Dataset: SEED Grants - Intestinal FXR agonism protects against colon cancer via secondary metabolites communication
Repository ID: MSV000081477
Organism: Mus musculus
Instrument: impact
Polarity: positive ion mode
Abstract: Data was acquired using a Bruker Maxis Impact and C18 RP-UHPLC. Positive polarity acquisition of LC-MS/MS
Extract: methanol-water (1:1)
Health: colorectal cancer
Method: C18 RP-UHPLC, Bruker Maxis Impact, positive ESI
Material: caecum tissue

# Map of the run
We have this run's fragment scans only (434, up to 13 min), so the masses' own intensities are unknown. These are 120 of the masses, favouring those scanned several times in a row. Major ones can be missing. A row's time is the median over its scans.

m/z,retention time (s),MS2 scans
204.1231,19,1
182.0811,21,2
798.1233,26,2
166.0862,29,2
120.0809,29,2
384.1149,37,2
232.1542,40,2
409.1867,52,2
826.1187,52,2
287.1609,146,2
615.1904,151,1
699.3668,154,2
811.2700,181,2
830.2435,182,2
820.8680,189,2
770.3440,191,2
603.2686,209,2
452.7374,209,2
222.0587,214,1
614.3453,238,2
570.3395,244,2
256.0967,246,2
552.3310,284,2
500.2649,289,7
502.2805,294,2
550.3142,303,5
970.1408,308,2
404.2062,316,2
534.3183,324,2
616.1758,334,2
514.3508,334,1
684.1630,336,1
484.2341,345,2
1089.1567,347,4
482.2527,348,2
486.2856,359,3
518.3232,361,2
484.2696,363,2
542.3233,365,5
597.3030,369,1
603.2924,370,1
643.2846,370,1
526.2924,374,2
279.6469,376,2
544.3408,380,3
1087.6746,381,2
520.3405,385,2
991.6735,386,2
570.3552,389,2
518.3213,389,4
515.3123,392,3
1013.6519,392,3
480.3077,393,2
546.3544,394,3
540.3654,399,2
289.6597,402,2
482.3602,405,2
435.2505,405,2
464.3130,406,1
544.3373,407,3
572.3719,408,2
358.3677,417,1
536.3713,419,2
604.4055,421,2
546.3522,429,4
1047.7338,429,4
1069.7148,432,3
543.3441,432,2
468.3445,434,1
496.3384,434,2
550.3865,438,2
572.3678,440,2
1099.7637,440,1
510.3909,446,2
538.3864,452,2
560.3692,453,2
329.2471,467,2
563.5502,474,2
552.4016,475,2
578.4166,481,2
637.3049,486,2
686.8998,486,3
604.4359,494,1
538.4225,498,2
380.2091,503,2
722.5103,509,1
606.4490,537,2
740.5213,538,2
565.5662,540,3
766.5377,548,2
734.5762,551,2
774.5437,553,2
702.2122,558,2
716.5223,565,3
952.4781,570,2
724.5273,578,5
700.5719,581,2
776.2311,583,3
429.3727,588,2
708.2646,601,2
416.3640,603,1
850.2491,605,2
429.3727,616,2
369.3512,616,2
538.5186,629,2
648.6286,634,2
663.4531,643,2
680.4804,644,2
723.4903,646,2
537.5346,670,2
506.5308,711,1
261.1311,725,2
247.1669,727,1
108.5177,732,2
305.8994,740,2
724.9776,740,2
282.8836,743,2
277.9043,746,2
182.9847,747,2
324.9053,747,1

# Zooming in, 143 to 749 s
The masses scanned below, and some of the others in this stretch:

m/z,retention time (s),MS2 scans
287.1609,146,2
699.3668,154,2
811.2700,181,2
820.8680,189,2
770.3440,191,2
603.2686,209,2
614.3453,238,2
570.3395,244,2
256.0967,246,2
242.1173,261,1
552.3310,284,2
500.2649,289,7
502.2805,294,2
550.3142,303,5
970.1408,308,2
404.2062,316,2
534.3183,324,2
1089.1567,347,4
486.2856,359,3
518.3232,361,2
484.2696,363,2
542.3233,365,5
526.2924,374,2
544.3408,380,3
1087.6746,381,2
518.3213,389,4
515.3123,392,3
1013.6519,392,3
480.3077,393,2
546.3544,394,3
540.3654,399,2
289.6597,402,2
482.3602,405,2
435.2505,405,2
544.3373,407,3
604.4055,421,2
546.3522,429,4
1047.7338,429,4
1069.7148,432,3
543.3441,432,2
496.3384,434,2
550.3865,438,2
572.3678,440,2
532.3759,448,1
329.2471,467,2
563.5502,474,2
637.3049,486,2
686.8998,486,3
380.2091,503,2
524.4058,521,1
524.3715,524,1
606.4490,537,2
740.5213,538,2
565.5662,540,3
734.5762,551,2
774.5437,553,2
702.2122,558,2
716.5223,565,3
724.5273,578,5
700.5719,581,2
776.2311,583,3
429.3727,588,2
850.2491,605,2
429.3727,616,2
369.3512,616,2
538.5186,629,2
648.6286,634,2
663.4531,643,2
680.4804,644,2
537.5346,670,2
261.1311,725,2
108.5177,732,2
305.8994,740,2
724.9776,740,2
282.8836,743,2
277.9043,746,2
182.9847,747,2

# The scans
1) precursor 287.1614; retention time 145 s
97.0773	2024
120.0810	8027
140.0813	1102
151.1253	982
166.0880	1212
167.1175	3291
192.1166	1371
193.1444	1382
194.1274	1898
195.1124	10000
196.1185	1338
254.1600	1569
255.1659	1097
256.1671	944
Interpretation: Low-mass fragments fit 140.0813 C6H10N3O+, 120.0810 C8H10N+. Formula candidates: C14H19N6O+ 0.22.

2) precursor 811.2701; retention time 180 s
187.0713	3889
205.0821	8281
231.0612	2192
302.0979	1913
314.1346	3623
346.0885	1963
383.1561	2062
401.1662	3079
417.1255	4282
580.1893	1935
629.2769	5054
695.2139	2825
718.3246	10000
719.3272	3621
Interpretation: Unassigned.

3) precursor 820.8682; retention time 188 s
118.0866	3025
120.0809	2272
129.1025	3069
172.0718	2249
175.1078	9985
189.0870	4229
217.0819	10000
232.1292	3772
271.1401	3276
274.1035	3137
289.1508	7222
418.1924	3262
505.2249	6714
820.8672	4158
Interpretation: Low-mass fragments fit 172.0718 C6H10N3O3+, 129.1025 C6H13N2O+, 120.0809 C8H10N+, 118.0866 C5H12NO2+.

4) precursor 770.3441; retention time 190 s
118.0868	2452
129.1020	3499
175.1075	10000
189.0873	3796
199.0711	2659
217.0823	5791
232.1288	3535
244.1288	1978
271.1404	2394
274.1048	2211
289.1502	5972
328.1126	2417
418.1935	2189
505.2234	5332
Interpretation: Low-mass fragments fit 118.0868 C5H12NO2+.

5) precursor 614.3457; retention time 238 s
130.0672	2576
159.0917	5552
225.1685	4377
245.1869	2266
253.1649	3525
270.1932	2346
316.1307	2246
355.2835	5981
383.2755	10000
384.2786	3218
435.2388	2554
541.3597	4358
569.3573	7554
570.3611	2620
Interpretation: Low-mass fragments fit 159.0917 C10H11N2+.

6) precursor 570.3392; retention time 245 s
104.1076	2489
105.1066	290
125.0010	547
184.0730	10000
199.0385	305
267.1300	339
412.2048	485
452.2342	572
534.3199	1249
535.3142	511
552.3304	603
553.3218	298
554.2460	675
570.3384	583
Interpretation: A weak lead: LPC 18:1;O3, C26H52NO10P, [M+H]+. Confidence 0.88.
Peak assignments:
- 570.3384 = C26H53NO10P+ (precursor)
- 552.3304 = C26H51NO9P+ loss of H2O
- 534.3199 = C26H49NO8P+ loss of 2 H2O
- 184.0730 = C5H15NO4P+
- 125.0010 = C2H6O4P+
- 104.1076 = C5H14NO+

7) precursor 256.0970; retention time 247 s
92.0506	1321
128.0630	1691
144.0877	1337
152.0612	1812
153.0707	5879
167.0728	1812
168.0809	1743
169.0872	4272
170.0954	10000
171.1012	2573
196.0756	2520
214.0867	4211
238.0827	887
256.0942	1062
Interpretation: Ion formula probably C15H14NO3+. A better scan would help confirm this.

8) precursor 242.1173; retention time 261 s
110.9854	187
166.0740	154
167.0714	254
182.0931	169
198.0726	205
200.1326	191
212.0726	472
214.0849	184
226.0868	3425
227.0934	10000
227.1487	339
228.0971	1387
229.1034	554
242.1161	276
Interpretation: Formula candidates: C15H16NO2+ 0.92.

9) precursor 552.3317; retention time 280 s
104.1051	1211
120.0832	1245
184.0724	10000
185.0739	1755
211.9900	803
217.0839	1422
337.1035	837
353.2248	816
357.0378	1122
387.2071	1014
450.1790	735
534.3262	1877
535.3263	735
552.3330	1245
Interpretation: Ion formula probably C26H51NO9P+. Confidence 0.90. Likely class: Glycerophospholipids. A better scan would help confirm this.
Peak assignments:
- 552.3330 = C26H51NO9P+ (precursor)
- 217.0839 = C6H18O6P+

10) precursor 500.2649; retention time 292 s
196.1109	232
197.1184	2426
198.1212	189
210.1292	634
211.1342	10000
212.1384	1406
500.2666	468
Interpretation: Ion formula probably C28H38NO7+. A better scan would help confirm this. Confidence 0.65.
Peak assignments:
- 500.2666 = C28H38NO7+ (precursor)
- 211.1342 = C12H19O3+
- 197.1184 = C11H17O3+

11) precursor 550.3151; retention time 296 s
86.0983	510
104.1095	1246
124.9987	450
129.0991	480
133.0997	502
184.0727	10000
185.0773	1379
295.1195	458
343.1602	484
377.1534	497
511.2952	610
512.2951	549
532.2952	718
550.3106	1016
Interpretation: Likely formula C26H48NO9P ([M+H]+, ion C26H49NO9P+). Confidence 0.82. Likely class: Glycerophospholipids. A better scan would help confirm this.
Peak assignments:
- 550.3106 = C26H49NO9P+ (precursor)
- 295.1195 = C15H19O6+
- 184.0727 = C5H15NO4P+

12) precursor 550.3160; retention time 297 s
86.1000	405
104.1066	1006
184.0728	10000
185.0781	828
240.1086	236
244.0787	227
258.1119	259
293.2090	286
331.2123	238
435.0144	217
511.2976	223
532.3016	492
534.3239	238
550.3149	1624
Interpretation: Likely formula C26H48NO9P ([M+H]+, ion C26H49NO9P+). Confidence 0.83. Likely class: Glycerophospholipids.
Peak assignments:
- 550.3149 = C26H49NO9P+ (precursor)
- 184.0728 = C5H15NO4P+
- 104.1066 = C5H14NO+

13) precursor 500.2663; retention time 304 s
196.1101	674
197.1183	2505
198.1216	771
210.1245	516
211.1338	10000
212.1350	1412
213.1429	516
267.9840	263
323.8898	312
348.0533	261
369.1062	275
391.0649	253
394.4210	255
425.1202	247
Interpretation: Ion formula probably C28H38NO7+. A better scan would help confirm this. Confidence 0.78.
Peak assignments:
- 211.1338 = C12H19O3+
- 197.1183 = C11H17O3+

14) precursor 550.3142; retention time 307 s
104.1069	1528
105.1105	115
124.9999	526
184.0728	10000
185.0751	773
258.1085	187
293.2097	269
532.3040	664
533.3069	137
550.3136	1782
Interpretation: Likely formula C26H48NO9P ([M+H]+, ion C26H49NO9P+). Confidence 0.87. Likely class: Glycerophospholipids.
Peak assignments:
- 550.3136 = C26H49NO9P+ (precursor)
- 532.3040 = C26H47NO8P+ loss of H2O
- 184.0728 = C5H15NO4P+
- 124.9999 = C2H6O4P+
- 104.1069 = C5H14NO+

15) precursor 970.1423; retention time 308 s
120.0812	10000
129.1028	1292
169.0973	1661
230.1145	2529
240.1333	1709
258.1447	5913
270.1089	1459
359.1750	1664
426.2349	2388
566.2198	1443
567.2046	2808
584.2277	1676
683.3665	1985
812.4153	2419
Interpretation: Low-mass fragments fit 129.1028 C6H13N2O+, 120.0812 C8H10N+.

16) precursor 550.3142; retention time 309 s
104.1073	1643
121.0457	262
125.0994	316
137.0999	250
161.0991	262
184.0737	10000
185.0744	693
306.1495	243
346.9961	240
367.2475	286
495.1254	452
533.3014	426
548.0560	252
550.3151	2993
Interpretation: Ion formula probably C26H49NO9P+. A better scan would help confirm this. Confidence 0.75.
Peak assignments:
- 550.3151 = C26H49NO9P+ (precursor)
- 184.0737 = C5H15NO4P+
- 104.1073 = C5H14NO+

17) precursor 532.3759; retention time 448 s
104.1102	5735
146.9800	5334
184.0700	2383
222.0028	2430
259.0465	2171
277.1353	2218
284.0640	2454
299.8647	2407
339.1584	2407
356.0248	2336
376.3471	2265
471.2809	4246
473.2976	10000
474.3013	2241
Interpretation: Ion formula C26H56NNaO6P+; adduct and structure open. Another ion of the same compound would help confirm this.

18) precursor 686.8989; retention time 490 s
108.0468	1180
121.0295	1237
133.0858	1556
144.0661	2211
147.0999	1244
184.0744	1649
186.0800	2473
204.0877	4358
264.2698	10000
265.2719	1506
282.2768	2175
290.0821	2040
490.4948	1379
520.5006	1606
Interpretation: Low-mass fragments fit 144.0661 C6H10NO3+.

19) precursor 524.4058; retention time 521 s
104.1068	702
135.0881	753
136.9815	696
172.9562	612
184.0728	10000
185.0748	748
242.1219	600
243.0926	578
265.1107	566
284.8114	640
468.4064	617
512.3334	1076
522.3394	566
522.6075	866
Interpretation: [M+H]+ of C27H58NO6P; a weak lead is Edelfosine, CCCCCCCCCCCCCCCCCCOCC(COP(=O)([O-])OCC[N+](C)(C)C)OC or something close to it. Confidence 0.52. Likely class: Glycerophospholipids.
Peak assignments:
- 184.0728 = C5H15NO4P+
- 104.1068 = C5H14NO+

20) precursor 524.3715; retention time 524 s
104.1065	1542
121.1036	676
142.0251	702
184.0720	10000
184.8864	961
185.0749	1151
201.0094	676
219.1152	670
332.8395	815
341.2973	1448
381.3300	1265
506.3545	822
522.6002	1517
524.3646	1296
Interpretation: Ion formula C26H55NO7P+; adduct and structure open.

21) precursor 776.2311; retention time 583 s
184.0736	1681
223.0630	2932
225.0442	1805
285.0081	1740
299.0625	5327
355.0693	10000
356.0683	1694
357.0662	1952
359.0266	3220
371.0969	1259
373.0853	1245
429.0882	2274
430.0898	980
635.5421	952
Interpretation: Reads as siloxane background ion. Confidence 0.95.

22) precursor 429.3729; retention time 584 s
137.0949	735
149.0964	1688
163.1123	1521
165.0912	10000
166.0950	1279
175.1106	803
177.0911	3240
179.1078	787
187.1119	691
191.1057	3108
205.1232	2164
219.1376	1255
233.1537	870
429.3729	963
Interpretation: Likely formula C29H48O2 ([M+H]+, ion C29H49O2+). Confidence 0.72. Likely class: Prenol lipids.
Peak assignments:
- 429.3729 = C29H49O2+ (precursor)
- 233.1537 = C15H21O2+
- 219.1376 = C14H19O2+
- 205.1232 = C13H17O2+
- 187.1119 = C13H15O+
- 179.1078 = C11H15O2+
- 177.0911 = C11H13O2+
- 165.0912 = C10H13O2+
- 163.1123 = C11H15O+
- 149.0964 = C10H13O+

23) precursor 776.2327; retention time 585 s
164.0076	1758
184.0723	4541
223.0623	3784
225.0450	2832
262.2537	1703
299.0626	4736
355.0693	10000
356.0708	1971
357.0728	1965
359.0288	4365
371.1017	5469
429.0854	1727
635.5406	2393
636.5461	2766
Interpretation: Reads as siloxane background ion. A better scan would help confirm this. Confidence 0.93.

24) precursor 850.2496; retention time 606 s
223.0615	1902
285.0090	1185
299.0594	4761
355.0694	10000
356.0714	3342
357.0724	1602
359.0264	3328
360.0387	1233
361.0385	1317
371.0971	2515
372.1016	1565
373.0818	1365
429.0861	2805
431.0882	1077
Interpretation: Reads as siloxane background ion. Confidence 0.95.

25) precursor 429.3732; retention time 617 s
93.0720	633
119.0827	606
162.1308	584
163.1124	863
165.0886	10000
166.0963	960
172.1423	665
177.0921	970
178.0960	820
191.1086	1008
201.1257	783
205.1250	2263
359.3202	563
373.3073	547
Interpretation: Ion formula probably C29H49O2+. Some main peaks are unassigned, so the spectrum may be mixed.

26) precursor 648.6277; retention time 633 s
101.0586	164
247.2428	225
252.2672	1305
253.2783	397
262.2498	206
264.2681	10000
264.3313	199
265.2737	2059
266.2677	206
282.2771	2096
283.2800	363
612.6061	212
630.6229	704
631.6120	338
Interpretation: Ion formula probably C42H82NO3+. Confidence 0.70. Likely class: Sphingolipids. A better scan would help confirm this.
Peak assignments:
- 264.2681 = C18H34N+

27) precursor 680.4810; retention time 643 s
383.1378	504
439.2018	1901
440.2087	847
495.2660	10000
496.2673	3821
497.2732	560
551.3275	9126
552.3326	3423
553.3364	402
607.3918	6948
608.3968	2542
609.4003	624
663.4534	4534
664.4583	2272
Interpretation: Likely Tris(2,4-di-tert-butylphenyl)phosphate, CC(C)(C)c1ccc(OP(=O)(Oc2ccc(C(C)(C)C)cc2C(C)(C)C)Oc2ccc(C(C)(C)C)cc2C(C)(C)C)c(C(C)(C)C)c1 (C42H63O4P, [M+NH4]+). Confidence 0.80. Likely class: Organic phosphoric acids and derivatives.
Peak assignments:
- 663.4534 = C42H64O4P+ loss of NH3
- 607.3918 = C38H56O4P+ loss of C4H11N
- 551.3275 = C34H48O4P+
- 495.2660 = C30H40O4P+
- 439.2018 = C26H32O4P+
Ranked candidates for C42H63O4P [M+NH4]+:
- Tris(2,4-di-tert-butylphenyl)phosphate, CC(C)(C)c1ccc(OP(=O)(Oc2ccc(C(C)(C)C)cc2C(C)(C)C)Oc2ccc(C(C)(C)C)cc2C(C)(C)C)c(C(C)(C)C)c1 0.80
- none of these 0.20

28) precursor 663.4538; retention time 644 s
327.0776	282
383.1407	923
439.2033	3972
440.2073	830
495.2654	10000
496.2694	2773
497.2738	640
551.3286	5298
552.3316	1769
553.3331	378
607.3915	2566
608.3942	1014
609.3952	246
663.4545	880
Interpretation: Elutes with scan 27, and the two masses fit one molecule, C42H63O4P, as [M+NH4]+ there and [M+H]+ here. Putatively Tris(2,4-di-tert-butylphenyl)phosphate (C42H63O4P, [M+H]+): CC(C)(C)c1ccc(OP(=O)(Oc2ccc(C(C)(C)C)cc2C(C)(C)C)Oc2ccc(C(C)(C)C)cc2C(C)(C)C)c(C(C)(C)C)c1. (Organic phosphoric acids and derivatives).
Peak assignments:
- 663.4545 = C42H64O4P+ (precursor)
- 607.3915 = C38H56O4P+ loss of C4H8
- 551.3286 = C34H48O4P+
- 495.2654 = C30H40O4P+
- 439.2033 = C26H32O4P+
- 383.1407 = C22H24O4P+
- 327.0776 = C18H16O4P+

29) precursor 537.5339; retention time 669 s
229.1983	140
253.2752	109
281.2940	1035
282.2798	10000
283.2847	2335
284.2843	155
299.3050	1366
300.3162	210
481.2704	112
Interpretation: Likely formula C34H68N2O2 ([M+H]+, ion C34H69N2O2+). A better scan would help confirm this. Confidence 0.93.
Peak assignments:
- 299.3050 = C18H39N2O+
- 282.2798 = C18H36NO+
Ranked candidates for C34H68N2O2 [M+H]+:
- N-[2-(hexadecanoylamino)ethyl]hexadecanamide, CCCCCCCCCCCCCCCC(=O)NCCNC(=O)CCCCCCCCCCCCCCC 0.45
- none of these 0.55

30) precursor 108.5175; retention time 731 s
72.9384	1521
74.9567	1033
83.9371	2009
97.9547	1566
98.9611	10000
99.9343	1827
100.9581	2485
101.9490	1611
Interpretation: Reads as inorganic or metal-containing ion. Confidence 0.80.

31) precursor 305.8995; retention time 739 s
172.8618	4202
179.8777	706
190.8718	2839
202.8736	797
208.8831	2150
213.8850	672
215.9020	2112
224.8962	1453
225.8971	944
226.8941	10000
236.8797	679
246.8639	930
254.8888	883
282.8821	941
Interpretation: Reads as inorganic or metal-containing ion. Confidence 0.80.

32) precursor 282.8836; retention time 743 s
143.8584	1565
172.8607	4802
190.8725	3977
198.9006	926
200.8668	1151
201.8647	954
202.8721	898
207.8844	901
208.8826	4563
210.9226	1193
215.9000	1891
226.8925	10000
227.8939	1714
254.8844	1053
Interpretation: Reads as inorganic or metal-containing ion. Confidence 0.80.

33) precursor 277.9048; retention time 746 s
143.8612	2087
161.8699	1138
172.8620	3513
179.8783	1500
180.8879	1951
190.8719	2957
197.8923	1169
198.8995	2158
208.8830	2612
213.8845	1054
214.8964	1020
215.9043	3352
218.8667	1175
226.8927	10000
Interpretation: Reads as inorganic or metal-containing ion. Confidence 0.80.

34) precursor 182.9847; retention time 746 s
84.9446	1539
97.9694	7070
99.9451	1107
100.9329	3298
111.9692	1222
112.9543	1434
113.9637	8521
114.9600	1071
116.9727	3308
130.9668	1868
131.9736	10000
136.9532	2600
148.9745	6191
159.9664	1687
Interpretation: Reads as inorganic or metal-containing ion. Confidence 0.80.

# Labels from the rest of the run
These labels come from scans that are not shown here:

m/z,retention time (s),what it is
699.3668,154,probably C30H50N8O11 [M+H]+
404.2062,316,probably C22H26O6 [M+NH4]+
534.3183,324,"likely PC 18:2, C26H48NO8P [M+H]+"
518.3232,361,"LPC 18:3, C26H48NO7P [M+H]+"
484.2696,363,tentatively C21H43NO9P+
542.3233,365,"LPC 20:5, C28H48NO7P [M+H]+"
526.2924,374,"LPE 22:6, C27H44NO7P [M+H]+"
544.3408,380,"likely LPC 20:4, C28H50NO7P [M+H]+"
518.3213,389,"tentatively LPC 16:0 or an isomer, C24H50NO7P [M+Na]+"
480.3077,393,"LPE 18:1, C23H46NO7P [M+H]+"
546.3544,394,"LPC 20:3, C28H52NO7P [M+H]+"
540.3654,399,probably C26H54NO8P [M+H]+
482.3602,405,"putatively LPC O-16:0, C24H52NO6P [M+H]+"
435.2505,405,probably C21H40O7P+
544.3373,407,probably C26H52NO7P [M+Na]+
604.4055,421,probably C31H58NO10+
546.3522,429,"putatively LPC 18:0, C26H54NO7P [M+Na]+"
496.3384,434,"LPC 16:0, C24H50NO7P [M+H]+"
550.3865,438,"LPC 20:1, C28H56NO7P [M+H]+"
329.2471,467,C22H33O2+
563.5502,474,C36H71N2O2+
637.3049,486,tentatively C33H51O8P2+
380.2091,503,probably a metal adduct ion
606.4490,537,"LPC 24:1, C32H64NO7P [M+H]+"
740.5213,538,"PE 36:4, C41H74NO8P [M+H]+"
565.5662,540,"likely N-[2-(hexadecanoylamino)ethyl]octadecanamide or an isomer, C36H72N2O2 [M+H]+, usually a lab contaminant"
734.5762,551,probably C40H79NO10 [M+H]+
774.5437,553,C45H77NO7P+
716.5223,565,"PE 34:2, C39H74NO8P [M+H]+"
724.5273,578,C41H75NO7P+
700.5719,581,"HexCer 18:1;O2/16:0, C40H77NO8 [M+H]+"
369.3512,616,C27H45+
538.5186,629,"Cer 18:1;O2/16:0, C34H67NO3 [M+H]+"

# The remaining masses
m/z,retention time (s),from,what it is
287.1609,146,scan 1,unknown
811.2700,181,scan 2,unknown
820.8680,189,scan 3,unknown
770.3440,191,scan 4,unknown
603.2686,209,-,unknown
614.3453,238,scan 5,unknown
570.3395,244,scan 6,"tentatively LPC 18:1;O3, C26H52NO10P [M+H]+"
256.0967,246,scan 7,tentatively C15H14NO3+
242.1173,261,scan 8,unknown
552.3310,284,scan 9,tentatively C26H51NO9P+
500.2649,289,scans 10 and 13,tentatively C28H38NO7+
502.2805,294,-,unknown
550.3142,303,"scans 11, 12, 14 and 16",probably C26H48NO9P [M+H]+
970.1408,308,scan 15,unknown
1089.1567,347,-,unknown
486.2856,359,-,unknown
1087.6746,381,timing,probably [2M+H]+ of the molecule that gives 544.3408 (likely LPC 20:4)
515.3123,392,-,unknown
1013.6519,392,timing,probably [2M+Na]+ of the molecule that gives 518.3213 (tentatively LPC 16:0 or an isomer)
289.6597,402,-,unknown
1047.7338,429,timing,probably [2M+H]+ of the molecule that gives 546.3522 (putatively LPC 18:0)
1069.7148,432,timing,probably [2M+Na]+ of the molecule that gives 546.3522 (putatively LPC 18:0)
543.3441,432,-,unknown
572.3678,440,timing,probably [M+Na]+ of the molecule that gives 550.3865 (LPC 20:1)
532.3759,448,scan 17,probably C26H56NNaO6P+
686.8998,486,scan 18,unknown
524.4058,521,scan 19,"tentatively Edelfosine or an isomer, C27H58NO6P [M+H]+"
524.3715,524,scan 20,probably C26H55NO7P+
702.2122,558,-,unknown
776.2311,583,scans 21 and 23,probably a siloxane background ion
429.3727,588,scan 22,probably C29H48O2 [M+H]+
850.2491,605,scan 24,probably a siloxane background ion
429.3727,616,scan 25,tentatively C29H49O2+ (the spectrum may be mixed)
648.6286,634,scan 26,tentatively C42H82NO3+
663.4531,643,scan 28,"putatively Tris(2,4-di-tert-butylphenyl)phosphate, C42H63O4P [M+H]+, usually a lab contaminant"
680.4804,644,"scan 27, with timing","probably [M+NH4]+ of the molecule that gives 663.4531 (putatively Tris(2,4-di-tert-butylphenyl)phosphate), usually a lab contaminant"
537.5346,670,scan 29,probably C34H68N2O2 [M+H]+
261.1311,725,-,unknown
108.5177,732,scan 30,probably an inorganic or metal-containing ion
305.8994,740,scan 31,probably an inorganic or metal-containing ion
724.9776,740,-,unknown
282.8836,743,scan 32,probably an inorganic or metal-containing ion
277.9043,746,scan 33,probably an inorganic or metal-containing ion
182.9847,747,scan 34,probably an inorganic or metal-containing ion

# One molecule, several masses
- At 380 s, 2 masses probably come from one molecule, likely LPC 20:4 (C28H50NO7P): 544.3408 [M+H]+ and 1087.6746 [2M+H]+.
- At 389 s, 2 masses probably come from one molecule, tentatively LPC 16:0 or an isomer (C24H50NO7P): 518.3213 [M+Na]+ and 1013.6519 [2M+Na]+.
- At 429 s, 3 masses probably come from one molecule, putatively LPC 18:0 (C26H54NO7P): 546.3522 [M+Na]+, 1047.7338 [2M+H]+ and 1069.7148 [2M+Na]+.
- At 438 s, 2 masses probably come from one molecule, LPC 20:1 (C28H56NO7P): 550.3865 [M+H]+ and 572.3678 [M+Na]+.
- At 643 s, 2 masses probably come from one molecule, putatively Tris(2,4-di-tert-butylphenyl)phosphate (C42H63O4P), usually a lab contaminant: 663.4531 [M+H]+ and 680.4804 [M+NH4]+.